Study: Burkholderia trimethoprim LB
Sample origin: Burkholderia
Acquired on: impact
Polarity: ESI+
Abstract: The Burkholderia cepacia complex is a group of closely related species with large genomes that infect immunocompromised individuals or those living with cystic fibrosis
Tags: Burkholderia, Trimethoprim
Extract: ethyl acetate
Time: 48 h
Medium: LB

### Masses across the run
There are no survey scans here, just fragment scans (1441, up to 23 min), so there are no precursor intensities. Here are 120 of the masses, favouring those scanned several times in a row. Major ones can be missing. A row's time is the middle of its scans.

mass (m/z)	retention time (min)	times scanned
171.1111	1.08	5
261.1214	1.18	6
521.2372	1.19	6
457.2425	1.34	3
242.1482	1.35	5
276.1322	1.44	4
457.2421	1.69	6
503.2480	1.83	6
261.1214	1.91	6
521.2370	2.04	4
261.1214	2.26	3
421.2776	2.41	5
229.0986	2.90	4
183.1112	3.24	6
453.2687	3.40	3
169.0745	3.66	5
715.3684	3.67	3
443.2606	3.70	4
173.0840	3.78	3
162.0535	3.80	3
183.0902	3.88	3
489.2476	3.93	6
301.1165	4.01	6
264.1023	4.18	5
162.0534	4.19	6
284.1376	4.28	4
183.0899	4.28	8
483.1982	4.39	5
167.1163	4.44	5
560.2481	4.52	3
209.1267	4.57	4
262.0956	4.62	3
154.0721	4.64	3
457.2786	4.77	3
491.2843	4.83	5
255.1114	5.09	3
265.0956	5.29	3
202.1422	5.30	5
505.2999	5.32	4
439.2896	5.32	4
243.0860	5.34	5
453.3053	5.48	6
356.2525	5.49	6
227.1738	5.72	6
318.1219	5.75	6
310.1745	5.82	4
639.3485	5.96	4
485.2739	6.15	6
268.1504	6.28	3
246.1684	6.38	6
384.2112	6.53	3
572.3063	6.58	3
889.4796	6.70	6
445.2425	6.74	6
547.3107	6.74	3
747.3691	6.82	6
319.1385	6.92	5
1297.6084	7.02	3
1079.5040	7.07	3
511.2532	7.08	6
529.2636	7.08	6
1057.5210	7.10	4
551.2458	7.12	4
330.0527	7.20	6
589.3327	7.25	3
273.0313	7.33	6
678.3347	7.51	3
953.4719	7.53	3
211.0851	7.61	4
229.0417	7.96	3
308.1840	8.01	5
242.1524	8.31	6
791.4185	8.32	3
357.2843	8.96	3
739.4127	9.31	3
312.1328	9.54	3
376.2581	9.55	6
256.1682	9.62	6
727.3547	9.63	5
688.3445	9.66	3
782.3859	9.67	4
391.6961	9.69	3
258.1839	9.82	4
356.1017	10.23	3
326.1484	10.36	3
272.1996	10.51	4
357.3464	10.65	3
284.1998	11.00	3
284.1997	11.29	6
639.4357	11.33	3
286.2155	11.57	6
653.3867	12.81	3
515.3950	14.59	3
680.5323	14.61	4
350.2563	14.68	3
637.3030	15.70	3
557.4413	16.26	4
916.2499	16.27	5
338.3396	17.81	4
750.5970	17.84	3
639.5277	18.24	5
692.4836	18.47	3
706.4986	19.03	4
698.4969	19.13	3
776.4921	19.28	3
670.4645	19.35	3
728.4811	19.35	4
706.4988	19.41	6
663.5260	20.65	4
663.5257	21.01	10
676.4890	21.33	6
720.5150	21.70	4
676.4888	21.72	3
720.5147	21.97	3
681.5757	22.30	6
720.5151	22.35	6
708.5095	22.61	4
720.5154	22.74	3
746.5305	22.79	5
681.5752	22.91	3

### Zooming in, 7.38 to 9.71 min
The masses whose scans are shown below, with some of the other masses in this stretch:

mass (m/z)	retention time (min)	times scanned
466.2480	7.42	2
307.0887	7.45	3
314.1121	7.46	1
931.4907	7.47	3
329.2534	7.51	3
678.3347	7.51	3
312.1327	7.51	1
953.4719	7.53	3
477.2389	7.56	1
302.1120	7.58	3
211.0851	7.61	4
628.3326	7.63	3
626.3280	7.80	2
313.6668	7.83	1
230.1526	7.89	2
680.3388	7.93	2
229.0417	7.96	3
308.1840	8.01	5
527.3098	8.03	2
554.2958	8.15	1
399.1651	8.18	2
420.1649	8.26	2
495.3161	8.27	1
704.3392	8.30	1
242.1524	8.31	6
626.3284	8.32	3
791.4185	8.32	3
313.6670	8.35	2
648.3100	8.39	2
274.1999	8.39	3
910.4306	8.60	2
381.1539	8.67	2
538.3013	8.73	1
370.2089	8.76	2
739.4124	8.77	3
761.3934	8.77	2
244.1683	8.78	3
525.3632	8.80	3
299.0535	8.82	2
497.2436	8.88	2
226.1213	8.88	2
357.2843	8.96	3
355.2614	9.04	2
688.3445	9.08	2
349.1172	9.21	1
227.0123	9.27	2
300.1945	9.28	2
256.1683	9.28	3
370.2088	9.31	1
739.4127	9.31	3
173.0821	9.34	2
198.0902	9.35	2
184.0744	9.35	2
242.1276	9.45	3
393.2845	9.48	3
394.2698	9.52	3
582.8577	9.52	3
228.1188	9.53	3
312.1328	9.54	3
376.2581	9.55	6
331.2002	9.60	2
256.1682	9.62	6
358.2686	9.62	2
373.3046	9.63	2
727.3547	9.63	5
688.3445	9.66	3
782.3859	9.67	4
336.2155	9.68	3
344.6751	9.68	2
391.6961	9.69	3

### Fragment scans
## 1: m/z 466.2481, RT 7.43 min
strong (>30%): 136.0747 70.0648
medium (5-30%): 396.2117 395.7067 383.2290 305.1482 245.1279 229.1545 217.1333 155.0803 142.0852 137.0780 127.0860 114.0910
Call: Fragments with one fitting formula: 70.0648 C4H8N+. Formula: undetermined. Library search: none.

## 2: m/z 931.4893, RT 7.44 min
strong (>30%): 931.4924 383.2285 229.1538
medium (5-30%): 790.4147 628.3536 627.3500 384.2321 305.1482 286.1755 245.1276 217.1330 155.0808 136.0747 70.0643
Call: C48H67N8O11+; most likely C48H66N8O11 as [M+H]+. No structure assigned. Likely class: Carboxylic acids and derivatives.
Peak formulas, by exact mass:
  70.0643: C4H8N+
  136.0747: C8H10NO+
  155.0808: C7H11N2O2+
  217.1330: C13H17N2O+
  229.1538: C11H21N2O3+
  245.1276: C14H17N2O2+
  931.4924: C48H67N8O11+ (precursor)

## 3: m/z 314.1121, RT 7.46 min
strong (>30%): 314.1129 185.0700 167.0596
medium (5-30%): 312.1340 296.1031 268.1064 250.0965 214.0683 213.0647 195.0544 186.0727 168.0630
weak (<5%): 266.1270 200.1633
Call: [M+H]+ of C16H15N3O4; best candidate, uncertain: CC(O)C(NC(=O)c1cc2c(cn1)[nH]c1ccccc12)C(=O)O.
Ranked candidates for C16H15N3O4 [M+H]+:
  CC(O)C(NC(=O)c1cc2c(cn1)[nH]c1ccccc12)C(=O)O, p=0.61
  CC(O)C(NC(=O)c1nccc2c1[nH]c1ccccc12)C(=O)O (in silico), p=0.04
  none of these, p=0.35
Peak formulas, by exact mass:
  167.0596: C11H7N2+
  185.0700: C11H9N2O+
  195.0544: C12H7N2O+
  213.0647: C12H9N2O2+
  250.0965: C15H12N3O+ (CH2O2 + H2O lost)
  268.1064: C15H14N3O2+ (CH2O2 lost)
  296.1031: C16H14N3O3+ (H2O lost)
  314.1129: C16H16N3O4+ (precursor)

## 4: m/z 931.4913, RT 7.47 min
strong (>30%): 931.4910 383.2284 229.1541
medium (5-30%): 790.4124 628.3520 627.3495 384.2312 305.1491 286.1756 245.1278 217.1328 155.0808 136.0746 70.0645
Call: C48H67N8O11+; most likely C48H66N8O11 as [M+H]+. No structure assigned.
Peak formulas, by exact mass:
  70.0645: C4H8N+
  136.0746: C8H10NO+
  155.0808: C7H11N2O2+
  217.1328: C13H17N2O+
  229.1541: C11H21N2O3+
  245.1278: C14H17N2O2+
  931.4910: C48H67N8O11+ (precursor)

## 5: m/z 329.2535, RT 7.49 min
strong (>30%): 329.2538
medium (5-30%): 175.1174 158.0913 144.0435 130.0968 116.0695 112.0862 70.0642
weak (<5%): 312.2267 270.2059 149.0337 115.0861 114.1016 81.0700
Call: C16H33N4O3+; most likely C16H32N4O3 as [M+H]+. No structure assigned.
Peak formulas, by exact mass:
  70.0642: C4H8N+
  81.0700: C6H9+
  112.0862: C5H10N3+
  114.1016: C5H12N3+
  115.0861: C5H11N2O+
  116.0695: C5H10NO2+
  130.0968: C5H12N3O+
  144.0435: C9H6NO+
  149.0337: C7H5N2O2+
  158.0913: C6H12N3O2+
  175.1174: C6H15N4O2+
  270.2059: C15H28NO3+ (CH5N3 lost)
  312.2267: C16H30N3O3+ (NH3 lost)
  329.2538: C16H33N4O3+ (precursor)

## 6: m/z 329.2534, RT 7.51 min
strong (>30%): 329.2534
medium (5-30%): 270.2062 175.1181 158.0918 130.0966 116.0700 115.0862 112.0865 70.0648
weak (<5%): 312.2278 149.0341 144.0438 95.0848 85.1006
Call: [M+H]+ of C10:0 N-Acyl Arginine (C16H32N4O3); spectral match. CCCCCCCCCC(=O)NC(CCCN=C(N)N)C(=O)O.
Peak formulas, by exact mass:
  70.0648: C4H8N+
  85.1006: C6H13+ (*CCCCCC)
  95.0848: C7H11+
  112.0865: C5H10N3+
  115.0862: C5H11N2O+
  116.0700: C5H10NO2+
  130.0966: C5H12N3O+
  158.0918: C6H12N3O2+ (*C(CCCN=C(N)N)C(=O)O)
  175.1181: C6H15N4O2+ (*NC(CCCN=C(N)N)C(=O)O)
  270.2062: C15H28NO3+ (*CCCC(NC(=O)CCCCCCCCC)C(=O)O)
  312.2278: C16H30N3O3+ (NH3 lost)
  329.2534: C16H33N4O3+ (precursor)

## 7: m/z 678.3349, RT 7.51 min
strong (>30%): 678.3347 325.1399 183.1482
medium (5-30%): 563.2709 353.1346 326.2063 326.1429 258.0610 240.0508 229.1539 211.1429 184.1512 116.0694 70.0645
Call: Fragments with one fitting formula: 116.0694 C5H10NO2+, 70.0645 C4H8N+. Formula: undetermined. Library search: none.

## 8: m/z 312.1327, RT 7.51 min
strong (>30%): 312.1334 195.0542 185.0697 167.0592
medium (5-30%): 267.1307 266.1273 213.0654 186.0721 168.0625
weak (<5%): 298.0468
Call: [M+H]+ of C17H17N3O3; best candidate, uncertain: CC(C)C(NC(=O)c1cc2c(cn1)[nH]c1ccccc12)C(=O)O.
Ranked candidates for C17H17N3O3 [M+H]+:
  CC(C)C(NC(=O)c1cc2c(cn1)[nH]c1ccccc12)C(=O)O, p=0.57
  CC(C)C(NC(=O)c1nccc2c1[nH]c1ccccc12)C(=O)O (in silico), p=0.05
  none of these, p=0.38
Peak formulas, by exact mass:
  167.0592: C11H7N2+
  185.0697: C11H9N2O+
  195.0542: C12H7N2O+
  213.0654: C12H9N2O2+ (C5H9NO lost)
  266.1273: C16H16N3O+ (CH2O2 lost)
  312.1334: C17H18N3O3+ (precursor)

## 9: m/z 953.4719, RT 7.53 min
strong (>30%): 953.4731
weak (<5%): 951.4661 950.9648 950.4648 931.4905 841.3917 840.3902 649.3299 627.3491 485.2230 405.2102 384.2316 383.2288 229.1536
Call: Comes out with scan 2, and the two masses fit one molecule, C48H66N8O11, as [M+H]+ there and [M+Na]+ here. That would make the ion C48H66N8NaO11+.

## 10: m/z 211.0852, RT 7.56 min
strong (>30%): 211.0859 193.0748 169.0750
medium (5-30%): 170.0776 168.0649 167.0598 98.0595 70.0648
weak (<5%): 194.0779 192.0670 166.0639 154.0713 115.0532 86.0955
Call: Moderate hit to 1-acetyl beta carboline, CC(=O)c1nccc2c1[nH]c1ccccc12; C13H10N2O as [M+H]+. The formula is firmer than the structure.
Peak formulas, by exact mass:
  166.0639: C12H8N+ (CH3NO lost)
  167.0598: C11H7N2+ (C2H4O lost)
  169.0750: C11H9N2+ (C2H2O lost)
  193.0748: C13H9N2+ (H2O lost)
  211.0859: C13H11N2O+ (precursor)

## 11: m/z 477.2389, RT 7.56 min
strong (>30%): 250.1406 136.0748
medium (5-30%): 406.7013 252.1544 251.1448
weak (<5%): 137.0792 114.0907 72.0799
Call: Ranked ion formulas (unconfirmed): C25H37N2O5S+ 0.13. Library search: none.

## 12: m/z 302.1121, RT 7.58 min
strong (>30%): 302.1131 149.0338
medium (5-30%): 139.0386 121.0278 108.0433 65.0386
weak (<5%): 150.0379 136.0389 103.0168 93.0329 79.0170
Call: Ranked ion formulas (unconfirmed): C15H16N3O4+ 0.81. Top candidate: [M+H]+ of C15H15N3O4. Assuming C15H16N3O4+: fragments: 149.0338 C7H5N2O2+, 139.0386 C7H7O3+, 136.0389 C7H6NO2+, 121.0278 C7H5O2+, 108.0433 C6H6NO+, 93.0329 C6H5O+, 79.0170 C5H3O+, 65.0386 C5H5+. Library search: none.

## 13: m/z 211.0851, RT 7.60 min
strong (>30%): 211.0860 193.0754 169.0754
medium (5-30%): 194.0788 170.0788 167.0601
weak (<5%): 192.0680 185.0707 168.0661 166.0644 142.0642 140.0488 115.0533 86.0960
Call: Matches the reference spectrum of 1-acetyl beta carboline. Formula C13H10N2O, ion [M+H]+, structure CC(=O)c1nccc2c1[nH]c1ccccc12.
Peak formulas, by exact mass:
  166.0644: C12H8N+ (CH3NO lost)
  167.0601: C11H7N2+ (C2H4O lost)
  169.0754: C11H9N2+ (C2H2O lost)
  185.0707: C11H9N2O+ (C2H2 lost)
  193.0754: C13H9N2+ (H2O lost)
  211.0860: C13H11N2O+ (precursor)

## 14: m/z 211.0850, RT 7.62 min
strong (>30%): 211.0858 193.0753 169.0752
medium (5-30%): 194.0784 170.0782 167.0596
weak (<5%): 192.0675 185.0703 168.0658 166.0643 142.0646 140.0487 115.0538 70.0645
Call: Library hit: 1-acetyl beta carboline; C13H10N2O; [M+H]+; CC(=O)c1nccc2c1[nH]c1ccccc12.
Peak formulas, by exact mass:
  166.0643: C12H8N+ (CH3NO lost)
  167.0596: C11H7N2+ (C2H4O lost)
  169.0752: C11H9N2+ (C2H2O lost)
  185.0703: C11H9N2O+ (C2H2 lost)
  193.0753: C13H9N2+ (H2O lost)
  211.0858: C13H11N2O+ (precursor)

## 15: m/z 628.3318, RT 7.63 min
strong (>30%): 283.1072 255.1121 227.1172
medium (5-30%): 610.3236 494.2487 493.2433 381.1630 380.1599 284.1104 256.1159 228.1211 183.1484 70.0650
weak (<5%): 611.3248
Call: Losses from the precursor: H2O to 610.3236. Fragments with one fitting formula: 70.0650 C4H8N+. Formula: undetermined. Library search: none.

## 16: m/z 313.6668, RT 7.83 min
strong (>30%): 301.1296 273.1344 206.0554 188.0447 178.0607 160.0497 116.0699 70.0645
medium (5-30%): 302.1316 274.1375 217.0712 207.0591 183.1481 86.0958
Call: Fragments with one fitting formula: 86.0958 C5H12N+, 70.0645 C4H8N+. Formula: undetermined. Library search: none.

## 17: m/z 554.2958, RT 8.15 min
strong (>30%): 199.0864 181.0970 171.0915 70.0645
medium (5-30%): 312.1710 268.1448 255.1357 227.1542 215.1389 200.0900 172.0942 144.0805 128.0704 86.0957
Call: Fragments with one fitting formula: 144.0805 C10H10N+, 128.0704 C6H10NO2+, 86.0957 C5H12N+, 70.0645 C4H8N+. Formula: undetermined. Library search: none.

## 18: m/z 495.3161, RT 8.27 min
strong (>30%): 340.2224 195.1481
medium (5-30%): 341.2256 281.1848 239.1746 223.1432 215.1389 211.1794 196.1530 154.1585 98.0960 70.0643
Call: Fragments with one fitting formula: 154.1585 C10H20N+, 98.0960 C6H12N+, 70.0643 C4H8N+. Ranked ion formulas (unconfirmed): C23H48N2O7P+ 0.14. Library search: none.

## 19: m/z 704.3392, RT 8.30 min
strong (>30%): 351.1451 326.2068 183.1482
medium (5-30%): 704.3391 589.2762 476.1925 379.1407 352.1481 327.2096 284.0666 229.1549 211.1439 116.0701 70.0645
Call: Fragments with one fitting formula: 116.0701 C5H10NO2+, 70.0645 C4H8N+. Formula: undetermined. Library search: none.

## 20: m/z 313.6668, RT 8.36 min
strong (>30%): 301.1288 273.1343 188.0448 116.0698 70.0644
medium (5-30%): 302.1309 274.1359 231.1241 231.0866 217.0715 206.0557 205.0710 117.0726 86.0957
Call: Fragments with one fitting formula: 86.0957 C5H12N+, 70.0644 C4H8N+. Formula: undetermined. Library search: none.

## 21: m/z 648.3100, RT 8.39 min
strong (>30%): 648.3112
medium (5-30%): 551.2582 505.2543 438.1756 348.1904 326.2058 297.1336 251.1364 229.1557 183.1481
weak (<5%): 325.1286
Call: C31H43N7NaO7+; most likely C31H43N7O7 as [M+Na]+. No structure assigned.
Peak formulas, by exact mass:
  183.1481: C10H19N2O+
  648.3112: C31H43N7NaO7+ (precursor)

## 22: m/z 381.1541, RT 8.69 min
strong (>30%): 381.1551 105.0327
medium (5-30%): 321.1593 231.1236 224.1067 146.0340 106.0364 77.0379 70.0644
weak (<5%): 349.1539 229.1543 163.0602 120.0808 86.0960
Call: Tentative composition C20H21N4O4+.
Ranked candidates for C20H20N4O4 [M+H]+:
  CCC(C)C(C(=O)O)N(C(=O)c1ccccc1)C(=O)c1cccc(N=[N+]=[N-])c1 (in silico), p=0.12
  none of these, p=0.88
Peak formulas, by exact mass:
  70.0644: C4H8N+
  77.0379: C6H5+
  105.0327: C7H5O+
  146.0340: C7H4N3O+
  224.1067: C15H14NO+
  231.1236: C12H15N4O+
  381.1551: C20H21N4O4+ (precursor)

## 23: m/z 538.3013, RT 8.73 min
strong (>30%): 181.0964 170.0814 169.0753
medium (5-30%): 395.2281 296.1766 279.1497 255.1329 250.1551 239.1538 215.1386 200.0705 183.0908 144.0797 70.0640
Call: Fragments with one fitting formula: 144.0797 C10H10N+, 70.0640 C4H8N+. Formula: undetermined. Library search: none.

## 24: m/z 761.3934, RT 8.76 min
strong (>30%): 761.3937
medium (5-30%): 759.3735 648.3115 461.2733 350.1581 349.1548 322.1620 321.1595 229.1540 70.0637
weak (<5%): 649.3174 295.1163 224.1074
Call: C37H54N8NaO8+; most likely C37H54N8O8 as [M+Na]+. No structure assigned. This ion alone may not settle the call.
Peak formulas, by exact mass:
  70.0637: C4H8N+
  761.3937: C37H54N8NaO8+ (precursor)

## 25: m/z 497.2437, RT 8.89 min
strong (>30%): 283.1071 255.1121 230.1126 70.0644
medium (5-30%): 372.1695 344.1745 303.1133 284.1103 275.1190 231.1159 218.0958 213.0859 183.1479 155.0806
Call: Fragments with one fitting formula: 70.0644 C4H8N+. Ranked ion formulas (unconfirmed): C28H37N2O4S+ 0.11. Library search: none.

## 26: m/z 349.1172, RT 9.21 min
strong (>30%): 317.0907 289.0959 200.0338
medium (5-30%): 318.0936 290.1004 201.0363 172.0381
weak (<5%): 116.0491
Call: Losses from the precursor: CH4O to 317.0907, C2H4O2 to 289.0959. Formula: undetermined. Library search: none.

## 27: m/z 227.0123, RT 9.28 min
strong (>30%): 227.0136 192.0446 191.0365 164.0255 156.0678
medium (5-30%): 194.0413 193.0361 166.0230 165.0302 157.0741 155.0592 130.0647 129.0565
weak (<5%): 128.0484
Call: C10H9Cl2N2+; most likely C10H8Cl2N2 as [M+H]+. No structure assigned.
Ranked candidates for C10H8Cl2N2 [M+H]+:
  aminopyrrolnitrin, Nc1c(Cl)cccc1-c1c[nH]cc1Cl, p=0.42
  none of these, p=0.58
Peak formulas, by exact mass:
  130.0647: C9H8N+ (CHCl2N lost)
  164.0255: C9H7ClN+ (CH2ClN lost)
  191.0365: C10H8ClN2+ (HCl lost)
  192.0446: C10H9ClN2+•
  227.0136: C10H9Cl2N2+ (precursor)

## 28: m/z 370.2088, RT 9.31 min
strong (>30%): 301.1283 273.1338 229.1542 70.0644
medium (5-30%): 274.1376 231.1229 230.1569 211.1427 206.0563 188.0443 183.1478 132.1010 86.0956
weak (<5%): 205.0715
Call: Fragments with one fitting formula: 86.0956 C5H12N+, 70.0644 C4H8N+. Ranked ion formulas (unconfirmed): C21H28N3O3+ 0.09. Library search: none.

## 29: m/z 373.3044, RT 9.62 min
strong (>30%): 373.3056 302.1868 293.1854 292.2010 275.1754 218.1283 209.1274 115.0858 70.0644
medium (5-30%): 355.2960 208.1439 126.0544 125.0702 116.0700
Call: Composition C20H41N2O4+; not identified further. A better scan would help confirm this. Some main peaks are unassigned, so the spectrum may be mixed.

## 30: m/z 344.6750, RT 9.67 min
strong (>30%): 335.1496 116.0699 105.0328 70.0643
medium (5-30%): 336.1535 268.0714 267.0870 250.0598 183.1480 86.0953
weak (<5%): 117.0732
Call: Fragments with one fitting formula: 116.0699 C5H10NO2+, 86.0953 C5H12N+, 70.0643 C4H8N+. Formula: undetermined. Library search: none.

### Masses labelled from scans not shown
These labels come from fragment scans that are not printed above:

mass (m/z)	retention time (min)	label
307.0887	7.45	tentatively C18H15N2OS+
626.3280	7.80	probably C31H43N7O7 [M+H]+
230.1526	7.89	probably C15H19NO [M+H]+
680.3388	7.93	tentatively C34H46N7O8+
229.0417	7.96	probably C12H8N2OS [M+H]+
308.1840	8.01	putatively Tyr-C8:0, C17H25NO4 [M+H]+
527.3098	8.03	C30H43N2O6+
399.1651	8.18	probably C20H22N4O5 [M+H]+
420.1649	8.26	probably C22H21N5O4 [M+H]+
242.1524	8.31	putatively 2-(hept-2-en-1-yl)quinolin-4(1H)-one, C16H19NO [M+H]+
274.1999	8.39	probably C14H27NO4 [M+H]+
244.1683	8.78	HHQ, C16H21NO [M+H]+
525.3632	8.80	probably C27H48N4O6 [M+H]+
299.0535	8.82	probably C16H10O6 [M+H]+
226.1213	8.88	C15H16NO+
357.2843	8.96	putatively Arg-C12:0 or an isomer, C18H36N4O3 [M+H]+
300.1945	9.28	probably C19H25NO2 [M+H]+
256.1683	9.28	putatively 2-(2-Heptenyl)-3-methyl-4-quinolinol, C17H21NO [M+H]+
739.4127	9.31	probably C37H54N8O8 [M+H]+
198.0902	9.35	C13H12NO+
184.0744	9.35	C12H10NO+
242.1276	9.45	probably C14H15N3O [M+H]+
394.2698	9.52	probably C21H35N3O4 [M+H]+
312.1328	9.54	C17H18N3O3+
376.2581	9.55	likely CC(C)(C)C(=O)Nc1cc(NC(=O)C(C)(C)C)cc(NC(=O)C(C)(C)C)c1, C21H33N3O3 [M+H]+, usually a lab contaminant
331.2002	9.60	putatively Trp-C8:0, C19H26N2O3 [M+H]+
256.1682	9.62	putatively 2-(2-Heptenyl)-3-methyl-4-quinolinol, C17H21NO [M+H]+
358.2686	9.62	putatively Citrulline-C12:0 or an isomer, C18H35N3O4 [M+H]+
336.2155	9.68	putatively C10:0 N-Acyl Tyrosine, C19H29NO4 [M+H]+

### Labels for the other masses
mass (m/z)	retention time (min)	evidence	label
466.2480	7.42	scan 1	unassigned
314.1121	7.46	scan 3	tentatively CC(O)C(NC(=O)c1cc2c(cn1)[nH]c1ccccc12)C(=O)O, C16H15N3O4 [M+H]+
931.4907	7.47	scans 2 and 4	probably C48H66N8O11 [M+H]+
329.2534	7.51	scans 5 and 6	putatively C10:0 N-Acyl Arginine, C16H32N4O3 [M+H]+
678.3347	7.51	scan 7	unassigned
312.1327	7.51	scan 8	tentatively CC(C)C(NC(=O)c1cc2c(cn1)[nH]c1ccccc12)C(=O)O, C17H17N3O3 [M+H]+
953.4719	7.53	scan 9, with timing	probably [M+Na]+ of the molecule that gives 931.4907 (C48H66N8O11)
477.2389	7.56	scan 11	unassigned
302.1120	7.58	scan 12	unassigned
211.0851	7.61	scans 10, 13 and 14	putatively 1-acetyl beta carboline, C13H10N2O [M+H]+
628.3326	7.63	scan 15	unassigned
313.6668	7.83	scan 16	unassigned
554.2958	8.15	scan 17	unassigned
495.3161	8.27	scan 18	unassigned
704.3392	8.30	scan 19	unassigned
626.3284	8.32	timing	probably [M+H]+ of the molecule that gives 648.3100 (C31H43N7O7)
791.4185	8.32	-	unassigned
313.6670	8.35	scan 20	unassigned
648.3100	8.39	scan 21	probably C31H43N7O7 [M+Na]+
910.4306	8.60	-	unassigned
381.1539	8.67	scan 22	tentatively C20H21N4O4+
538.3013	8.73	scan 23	unassigned
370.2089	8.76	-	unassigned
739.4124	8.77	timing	probably [M+H]+ of the molecule that gives 761.3934 (C37H54N8O8)
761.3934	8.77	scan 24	probably C37H54N8O8 [M+Na]+
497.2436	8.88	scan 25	unassigned
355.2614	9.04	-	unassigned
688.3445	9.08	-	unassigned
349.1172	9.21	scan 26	unassigned
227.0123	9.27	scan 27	probably C10H8Cl2N2 [M+H]+
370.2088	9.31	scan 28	unassigned
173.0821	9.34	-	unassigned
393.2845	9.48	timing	probably [M+NH4]+ of the molecule that gives 376.2581 (C21H33N3O3), usually a lab contaminant
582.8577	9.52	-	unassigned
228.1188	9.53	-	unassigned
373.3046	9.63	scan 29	probably C20H41N2O4+ (the spectrum may be mixed)
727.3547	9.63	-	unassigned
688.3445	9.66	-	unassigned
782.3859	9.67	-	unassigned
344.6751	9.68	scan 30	unassigned
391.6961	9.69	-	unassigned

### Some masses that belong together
- At 7.47 min, 2 masses probably come from one molecule, C48H66N8O11: 931.4907 [M+H]+ and 953.4719 [M+Na]+.
- At 8.39 min, 2 masses probably come from one molecule, C31H43N7O7: 648.3100 [M+Na]+ and 626.3284 [M+H]+.
- At 8.77 min, 2 masses probably come from one molecule, C37H54N8O8: 761.3934 [M+Na]+ and 739.4124 [M+H]+.
- At 9.55 min, 2 masses probably come from one molecule, likely CC(C)(C)C(=O)Nc1cc(NC(=O)C(C)(C)C)cc(NC(=O)C(C)(C)C)c1 (C21H33N3O3), usually a lab contaminant: 376.2581 [M+H]+ and 393.2845 [M+NH4]+.